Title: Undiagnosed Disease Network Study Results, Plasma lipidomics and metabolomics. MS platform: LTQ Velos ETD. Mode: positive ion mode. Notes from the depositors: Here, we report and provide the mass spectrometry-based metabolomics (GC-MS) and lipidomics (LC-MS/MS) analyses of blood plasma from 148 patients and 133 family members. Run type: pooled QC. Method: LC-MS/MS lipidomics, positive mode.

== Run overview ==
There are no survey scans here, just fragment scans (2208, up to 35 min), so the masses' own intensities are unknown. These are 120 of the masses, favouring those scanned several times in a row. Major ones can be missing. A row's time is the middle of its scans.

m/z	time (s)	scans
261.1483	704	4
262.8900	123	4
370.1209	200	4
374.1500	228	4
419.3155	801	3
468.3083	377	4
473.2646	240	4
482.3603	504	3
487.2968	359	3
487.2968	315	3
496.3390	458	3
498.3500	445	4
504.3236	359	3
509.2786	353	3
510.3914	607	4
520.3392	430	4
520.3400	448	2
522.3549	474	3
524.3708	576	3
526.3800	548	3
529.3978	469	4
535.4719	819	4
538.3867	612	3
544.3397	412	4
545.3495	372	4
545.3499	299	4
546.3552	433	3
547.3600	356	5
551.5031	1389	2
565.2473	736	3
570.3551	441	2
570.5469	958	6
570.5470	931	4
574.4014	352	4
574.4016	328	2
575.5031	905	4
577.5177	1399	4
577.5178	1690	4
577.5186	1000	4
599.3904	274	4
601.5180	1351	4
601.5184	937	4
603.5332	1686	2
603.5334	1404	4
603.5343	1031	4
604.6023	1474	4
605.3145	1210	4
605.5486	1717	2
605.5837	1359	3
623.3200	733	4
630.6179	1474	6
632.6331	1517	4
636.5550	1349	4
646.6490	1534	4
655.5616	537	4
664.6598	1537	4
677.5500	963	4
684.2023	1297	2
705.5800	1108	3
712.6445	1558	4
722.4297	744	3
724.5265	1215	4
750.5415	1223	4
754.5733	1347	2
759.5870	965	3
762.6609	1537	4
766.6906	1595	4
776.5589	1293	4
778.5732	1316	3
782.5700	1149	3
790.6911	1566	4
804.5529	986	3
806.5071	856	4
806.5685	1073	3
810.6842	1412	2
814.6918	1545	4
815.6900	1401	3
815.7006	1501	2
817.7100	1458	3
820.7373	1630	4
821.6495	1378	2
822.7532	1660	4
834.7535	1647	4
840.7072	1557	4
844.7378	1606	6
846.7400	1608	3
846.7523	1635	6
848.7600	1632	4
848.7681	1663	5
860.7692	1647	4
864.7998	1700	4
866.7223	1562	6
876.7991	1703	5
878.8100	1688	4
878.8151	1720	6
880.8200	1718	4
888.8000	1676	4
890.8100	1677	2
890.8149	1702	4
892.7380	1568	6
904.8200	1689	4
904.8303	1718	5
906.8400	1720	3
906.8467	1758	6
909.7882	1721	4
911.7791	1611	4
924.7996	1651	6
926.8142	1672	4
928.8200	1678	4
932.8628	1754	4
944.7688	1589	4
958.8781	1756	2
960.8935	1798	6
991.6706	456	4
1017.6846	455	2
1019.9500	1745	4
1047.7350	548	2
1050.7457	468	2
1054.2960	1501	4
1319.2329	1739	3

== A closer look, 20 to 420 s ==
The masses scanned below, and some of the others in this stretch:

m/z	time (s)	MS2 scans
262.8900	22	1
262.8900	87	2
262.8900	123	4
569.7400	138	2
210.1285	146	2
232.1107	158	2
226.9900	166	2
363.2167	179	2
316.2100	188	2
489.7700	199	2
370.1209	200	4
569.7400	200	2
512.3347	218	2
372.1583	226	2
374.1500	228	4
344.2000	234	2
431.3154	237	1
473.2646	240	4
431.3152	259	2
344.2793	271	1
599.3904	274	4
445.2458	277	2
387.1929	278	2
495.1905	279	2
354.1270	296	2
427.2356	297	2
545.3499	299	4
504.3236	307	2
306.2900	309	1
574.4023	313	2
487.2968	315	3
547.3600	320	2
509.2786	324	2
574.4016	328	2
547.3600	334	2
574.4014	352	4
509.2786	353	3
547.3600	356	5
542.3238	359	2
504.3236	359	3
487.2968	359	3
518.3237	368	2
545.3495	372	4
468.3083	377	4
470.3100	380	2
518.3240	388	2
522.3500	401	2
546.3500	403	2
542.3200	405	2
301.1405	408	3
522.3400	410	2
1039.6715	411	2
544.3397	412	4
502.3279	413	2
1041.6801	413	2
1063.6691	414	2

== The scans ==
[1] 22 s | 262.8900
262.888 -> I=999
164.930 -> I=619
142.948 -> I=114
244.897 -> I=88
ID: Likely inorganic or metal-containing ion.

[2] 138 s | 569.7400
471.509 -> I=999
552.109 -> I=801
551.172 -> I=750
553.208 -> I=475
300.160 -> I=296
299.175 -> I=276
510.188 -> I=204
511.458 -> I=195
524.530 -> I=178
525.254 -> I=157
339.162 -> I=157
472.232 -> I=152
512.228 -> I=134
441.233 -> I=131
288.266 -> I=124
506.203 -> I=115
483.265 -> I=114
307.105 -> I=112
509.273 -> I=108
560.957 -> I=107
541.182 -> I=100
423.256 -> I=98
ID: Likely inorganic or metal-containing ion. A better scan would help confirm this.

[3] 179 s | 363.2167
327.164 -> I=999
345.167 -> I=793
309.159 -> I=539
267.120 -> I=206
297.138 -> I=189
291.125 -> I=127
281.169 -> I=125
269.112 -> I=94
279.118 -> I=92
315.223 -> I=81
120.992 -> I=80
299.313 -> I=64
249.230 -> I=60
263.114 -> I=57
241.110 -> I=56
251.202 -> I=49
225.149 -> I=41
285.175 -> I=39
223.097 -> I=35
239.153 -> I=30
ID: Ion formula C21H31O5+; adduct and structure open. A better scan would help confirm this. Some main peaks are unassigned, so the spectrum may be mixed.

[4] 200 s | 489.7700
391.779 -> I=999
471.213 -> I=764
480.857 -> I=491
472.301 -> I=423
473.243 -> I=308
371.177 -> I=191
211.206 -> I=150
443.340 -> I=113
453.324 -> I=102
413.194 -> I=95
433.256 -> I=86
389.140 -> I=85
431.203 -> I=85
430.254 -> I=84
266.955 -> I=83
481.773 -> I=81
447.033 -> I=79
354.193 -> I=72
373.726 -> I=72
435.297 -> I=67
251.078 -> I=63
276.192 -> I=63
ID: Likely inorganic or metal-containing ion. A better scan would help confirm this.

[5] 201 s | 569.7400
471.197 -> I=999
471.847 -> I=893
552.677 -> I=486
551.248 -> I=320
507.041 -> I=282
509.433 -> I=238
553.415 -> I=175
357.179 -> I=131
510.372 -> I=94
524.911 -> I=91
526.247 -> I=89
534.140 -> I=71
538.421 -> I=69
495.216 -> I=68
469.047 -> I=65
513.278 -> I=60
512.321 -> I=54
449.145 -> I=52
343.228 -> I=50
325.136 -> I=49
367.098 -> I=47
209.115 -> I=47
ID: Likely inorganic or metal-containing ion. A better scan would help confirm this.

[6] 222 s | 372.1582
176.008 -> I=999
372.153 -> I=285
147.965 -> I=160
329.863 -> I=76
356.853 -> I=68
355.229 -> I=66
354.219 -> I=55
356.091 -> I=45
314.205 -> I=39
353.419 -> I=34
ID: Best ion formula, uncertain: C16H26N3O5S+. A better scan would help confirm this.

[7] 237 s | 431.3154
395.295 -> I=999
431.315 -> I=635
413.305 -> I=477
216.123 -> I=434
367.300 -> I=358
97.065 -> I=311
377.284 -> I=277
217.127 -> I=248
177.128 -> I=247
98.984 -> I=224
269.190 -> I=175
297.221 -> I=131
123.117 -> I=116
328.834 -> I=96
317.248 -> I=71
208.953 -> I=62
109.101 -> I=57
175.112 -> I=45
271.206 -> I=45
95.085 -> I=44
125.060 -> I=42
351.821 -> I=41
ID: Likely CC(CCCC(C)C1CCC2C3C(O)CC4=CC(=O)CCC4(C)C3CCC12C)C(=O)O (C27H42O4, [M+H]+). Likely class: Steroids and steroid derivatives.
Structure candidates for C27H42O4 [M+H]+, most likely first: CC(CCCC(C)C1CCC2C3C(O)CC4=CC(=O)CCC4(C)C3CCC12C)C(=O)O 0.84; CC(CCCC(C)C1C(O)CC2C3CC=C4CC(=O)CCC4(C)C3CCC21C)C(=O)O 0.03; not listed 0.13
Peaks: 95.085: C7H11+; 97.065: C6H9O+; 109.101: C8H13+; 123.117: C9H15+; 125.060: C7H9O2+; 175.112: C12H15O+; 177.128: C12H17O+; 269.190: C19H25O+; 271.206: C19H27O+; 297.221: C21H29O+; 317.248: C21H33O2+; 367.300: C26H39O+; 377.284: C27H37O+; 395.295: C27H39O2+; 413.305: C27H41O3+; 431.315: precursor

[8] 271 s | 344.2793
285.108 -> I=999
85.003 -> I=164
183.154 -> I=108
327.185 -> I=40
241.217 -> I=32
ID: Best ion formula, uncertain: C19H38NO4+. Some main peaks are unassigned, so the spectrum may be mixed.

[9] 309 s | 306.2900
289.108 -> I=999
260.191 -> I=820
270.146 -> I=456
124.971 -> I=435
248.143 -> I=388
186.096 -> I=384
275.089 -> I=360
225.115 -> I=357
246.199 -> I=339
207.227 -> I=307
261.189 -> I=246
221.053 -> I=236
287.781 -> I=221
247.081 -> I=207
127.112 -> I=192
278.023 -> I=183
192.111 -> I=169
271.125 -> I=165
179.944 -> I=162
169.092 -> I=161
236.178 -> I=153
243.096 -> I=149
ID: Unassigned.

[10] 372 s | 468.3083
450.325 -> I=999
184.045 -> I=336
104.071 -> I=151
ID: Best ion formula, uncertain: C22H47NO7P+. Some main peaks are unassigned, so the spectrum may be mixed.

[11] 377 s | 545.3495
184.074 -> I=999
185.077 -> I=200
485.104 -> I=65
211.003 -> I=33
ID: Best ion formula, uncertain: C31H50N2O4P+. This ion alone may not settle the call.
Peaks: 184.074: C5H15NO4P+

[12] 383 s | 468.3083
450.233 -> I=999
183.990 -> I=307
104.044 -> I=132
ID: Best ion formula, uncertain: C22H47NO7P+. A better scan would help confirm this. Some main peaks are unassigned, so the spectrum may be mixed.

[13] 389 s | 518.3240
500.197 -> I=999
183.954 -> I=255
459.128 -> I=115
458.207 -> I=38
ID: Ion formula C26H49NO7P+; adduct and structure open. A better scan would help confirm this. Some main peaks are unassigned, so the spectrum may be mixed.

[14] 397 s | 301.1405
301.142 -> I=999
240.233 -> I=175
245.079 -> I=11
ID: Ion formula C16H22NaO4+; adduct and structure open. This ion alone may not settle the call.

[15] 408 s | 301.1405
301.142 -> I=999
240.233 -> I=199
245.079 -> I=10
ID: Best ion formula, uncertain: C16H22NaO4+.

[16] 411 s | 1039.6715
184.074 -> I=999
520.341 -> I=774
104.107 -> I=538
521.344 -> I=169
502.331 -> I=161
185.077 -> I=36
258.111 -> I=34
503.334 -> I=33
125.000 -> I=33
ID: Best ion formula, uncertain: C52H101N2O14P2+. Likely class: Glycerophospholipids.
Peaks: 104.107: C5H14NO+; 184.074: C5H15NO4P+

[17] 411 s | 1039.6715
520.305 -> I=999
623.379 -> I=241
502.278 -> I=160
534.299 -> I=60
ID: Best ion formula, uncertain: C52H101N2O14P2+. A better scan would help confirm this. Some main peaks are unassigned, so the spectrum may be mixed.

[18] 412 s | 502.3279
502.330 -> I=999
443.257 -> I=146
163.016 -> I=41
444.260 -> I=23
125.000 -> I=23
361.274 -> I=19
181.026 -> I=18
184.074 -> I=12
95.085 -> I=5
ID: Best ion formula, uncertain: C26H49NO6P+.
Peaks: 125.000: C2H6O4P+; 163.016: C5H8O4P+; 181.026: C5H10O5P+; 184.074: C5H15NO4P+; 361.274: C23H37O3+; 443.257: C23H40O6P+; 502.330: precursor

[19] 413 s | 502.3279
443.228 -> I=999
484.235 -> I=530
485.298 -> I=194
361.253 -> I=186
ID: Best ion formula, uncertain: C26H49NO6P+. A better scan would help confirm this. Some main peaks are unassigned, so the spectrum may be mixed.

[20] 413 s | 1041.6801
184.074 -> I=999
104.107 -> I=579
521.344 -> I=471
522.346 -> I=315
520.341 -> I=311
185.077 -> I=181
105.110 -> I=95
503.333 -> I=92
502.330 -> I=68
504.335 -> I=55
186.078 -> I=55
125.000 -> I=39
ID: Best ion formula, uncertain: C52H101N2O14P2+. The selected precursor is its M+2 isotope peak.

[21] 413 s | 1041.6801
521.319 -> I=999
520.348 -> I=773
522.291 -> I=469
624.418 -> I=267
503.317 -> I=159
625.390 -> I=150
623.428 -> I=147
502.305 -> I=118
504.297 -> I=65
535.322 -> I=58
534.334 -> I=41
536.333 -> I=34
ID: Best ion formula, uncertain: C52H101N2O14P2+. The selected precursor is its M+2 isotope peak.

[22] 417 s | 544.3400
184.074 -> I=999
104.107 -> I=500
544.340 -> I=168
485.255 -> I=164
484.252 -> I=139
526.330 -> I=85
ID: Probably LPC 20:4, C28H50NO7P, as [M+H]+.
Peaks: 104.107: C5H14NO+; 184.074: C5H15NO4P+; 526.330: C28H49NO6P+; 544.340: precursor

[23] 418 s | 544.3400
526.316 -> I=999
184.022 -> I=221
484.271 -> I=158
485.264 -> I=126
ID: Best ion formula, uncertain: C28H51NO7P+. A better scan would help confirm this. Some main peaks are unassigned, so the spectrum may be mixed.

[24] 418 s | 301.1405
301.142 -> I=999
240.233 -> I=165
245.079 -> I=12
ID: Ion formula C16H22NaO4+; adduct and structure open. This ion alone may not settle the call.

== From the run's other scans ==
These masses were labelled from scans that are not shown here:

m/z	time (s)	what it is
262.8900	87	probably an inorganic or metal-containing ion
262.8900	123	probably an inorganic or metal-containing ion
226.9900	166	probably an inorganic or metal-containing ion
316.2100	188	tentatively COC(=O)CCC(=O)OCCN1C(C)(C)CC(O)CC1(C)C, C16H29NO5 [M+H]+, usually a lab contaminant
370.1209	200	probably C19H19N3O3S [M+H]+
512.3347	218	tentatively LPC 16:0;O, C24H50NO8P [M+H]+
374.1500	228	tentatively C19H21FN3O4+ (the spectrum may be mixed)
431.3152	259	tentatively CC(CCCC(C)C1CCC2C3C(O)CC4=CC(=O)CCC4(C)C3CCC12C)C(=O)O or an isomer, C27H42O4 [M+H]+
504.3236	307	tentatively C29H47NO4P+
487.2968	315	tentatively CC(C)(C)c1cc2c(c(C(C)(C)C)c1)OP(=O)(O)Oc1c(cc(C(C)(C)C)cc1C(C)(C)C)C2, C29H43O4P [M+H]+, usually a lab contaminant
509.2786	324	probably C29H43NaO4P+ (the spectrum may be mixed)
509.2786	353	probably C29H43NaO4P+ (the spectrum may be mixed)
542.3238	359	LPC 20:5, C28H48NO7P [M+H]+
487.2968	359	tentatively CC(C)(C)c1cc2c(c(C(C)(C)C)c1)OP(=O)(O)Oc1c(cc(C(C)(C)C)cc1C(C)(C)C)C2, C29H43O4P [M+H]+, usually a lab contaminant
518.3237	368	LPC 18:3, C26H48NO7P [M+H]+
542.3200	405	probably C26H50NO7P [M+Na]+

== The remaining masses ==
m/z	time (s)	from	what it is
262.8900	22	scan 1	probably an inorganic or metal-containing ion
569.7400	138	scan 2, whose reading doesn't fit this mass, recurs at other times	unknown (perhaps background, or a peak's tail)
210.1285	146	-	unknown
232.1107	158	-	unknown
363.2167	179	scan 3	probably C21H31O5+ (the spectrum may be mixed)
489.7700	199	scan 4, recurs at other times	probably an inorganic or metal-containing ion (perhaps background, or a peak's tail)
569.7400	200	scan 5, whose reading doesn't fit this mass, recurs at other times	unknown (perhaps background, or a peak's tail)
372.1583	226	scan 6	tentatively C16H26N3O5S+
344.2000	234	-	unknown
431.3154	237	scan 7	likely CC(CCCC(C)C1CCC2C3C(O)CC4=CC(=O)CCC4(C)C3CCC12C)C(=O)O, C27H42O4 [M+H]+
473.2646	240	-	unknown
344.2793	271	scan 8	tentatively C19H38NO4+ (the spectrum may be mixed)
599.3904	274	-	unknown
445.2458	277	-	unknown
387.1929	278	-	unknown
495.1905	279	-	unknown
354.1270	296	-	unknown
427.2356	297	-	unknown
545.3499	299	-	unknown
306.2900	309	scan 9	unknown
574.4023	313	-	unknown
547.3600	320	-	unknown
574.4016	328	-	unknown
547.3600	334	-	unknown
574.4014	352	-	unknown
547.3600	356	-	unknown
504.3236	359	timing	probably [M+NH4]+ of the molecule that gives 487.2968 (C29H43O4P), usually a lab contaminant
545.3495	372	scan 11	tentatively C31H50N2O4P+
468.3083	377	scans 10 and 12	tentatively C22H47NO7P+ (the spectrum may be mixed)
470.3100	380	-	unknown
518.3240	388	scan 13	probably C26H49NO7P+ (the spectrum may be mixed)
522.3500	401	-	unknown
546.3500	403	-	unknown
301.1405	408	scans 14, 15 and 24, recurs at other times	probably C16H22NaO4+ (perhaps background, or a peak's tail)
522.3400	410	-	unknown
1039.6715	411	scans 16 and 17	tentatively C52H101N2O14P2+
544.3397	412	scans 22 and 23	likely LPC 20:4, C28H50NO7P [M+H]+
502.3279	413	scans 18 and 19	tentatively C26H49NO6P+
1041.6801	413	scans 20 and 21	perhaps an isotope peak of C52H101N2O14P2+
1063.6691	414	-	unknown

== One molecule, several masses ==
- At 359 s, 2 masses probably come from one molecule, tentatively CC(C)(C)c1cc2c(c(C(C)(C)C)c1)OP(=O)(O)Oc1c(cc(C(C)(C)C)cc1C(C)(C)C)C2 (C29H43O4P), usually a lab contaminant: 487.2968 [M+H]+ and 504.3236 [M+NH4]+.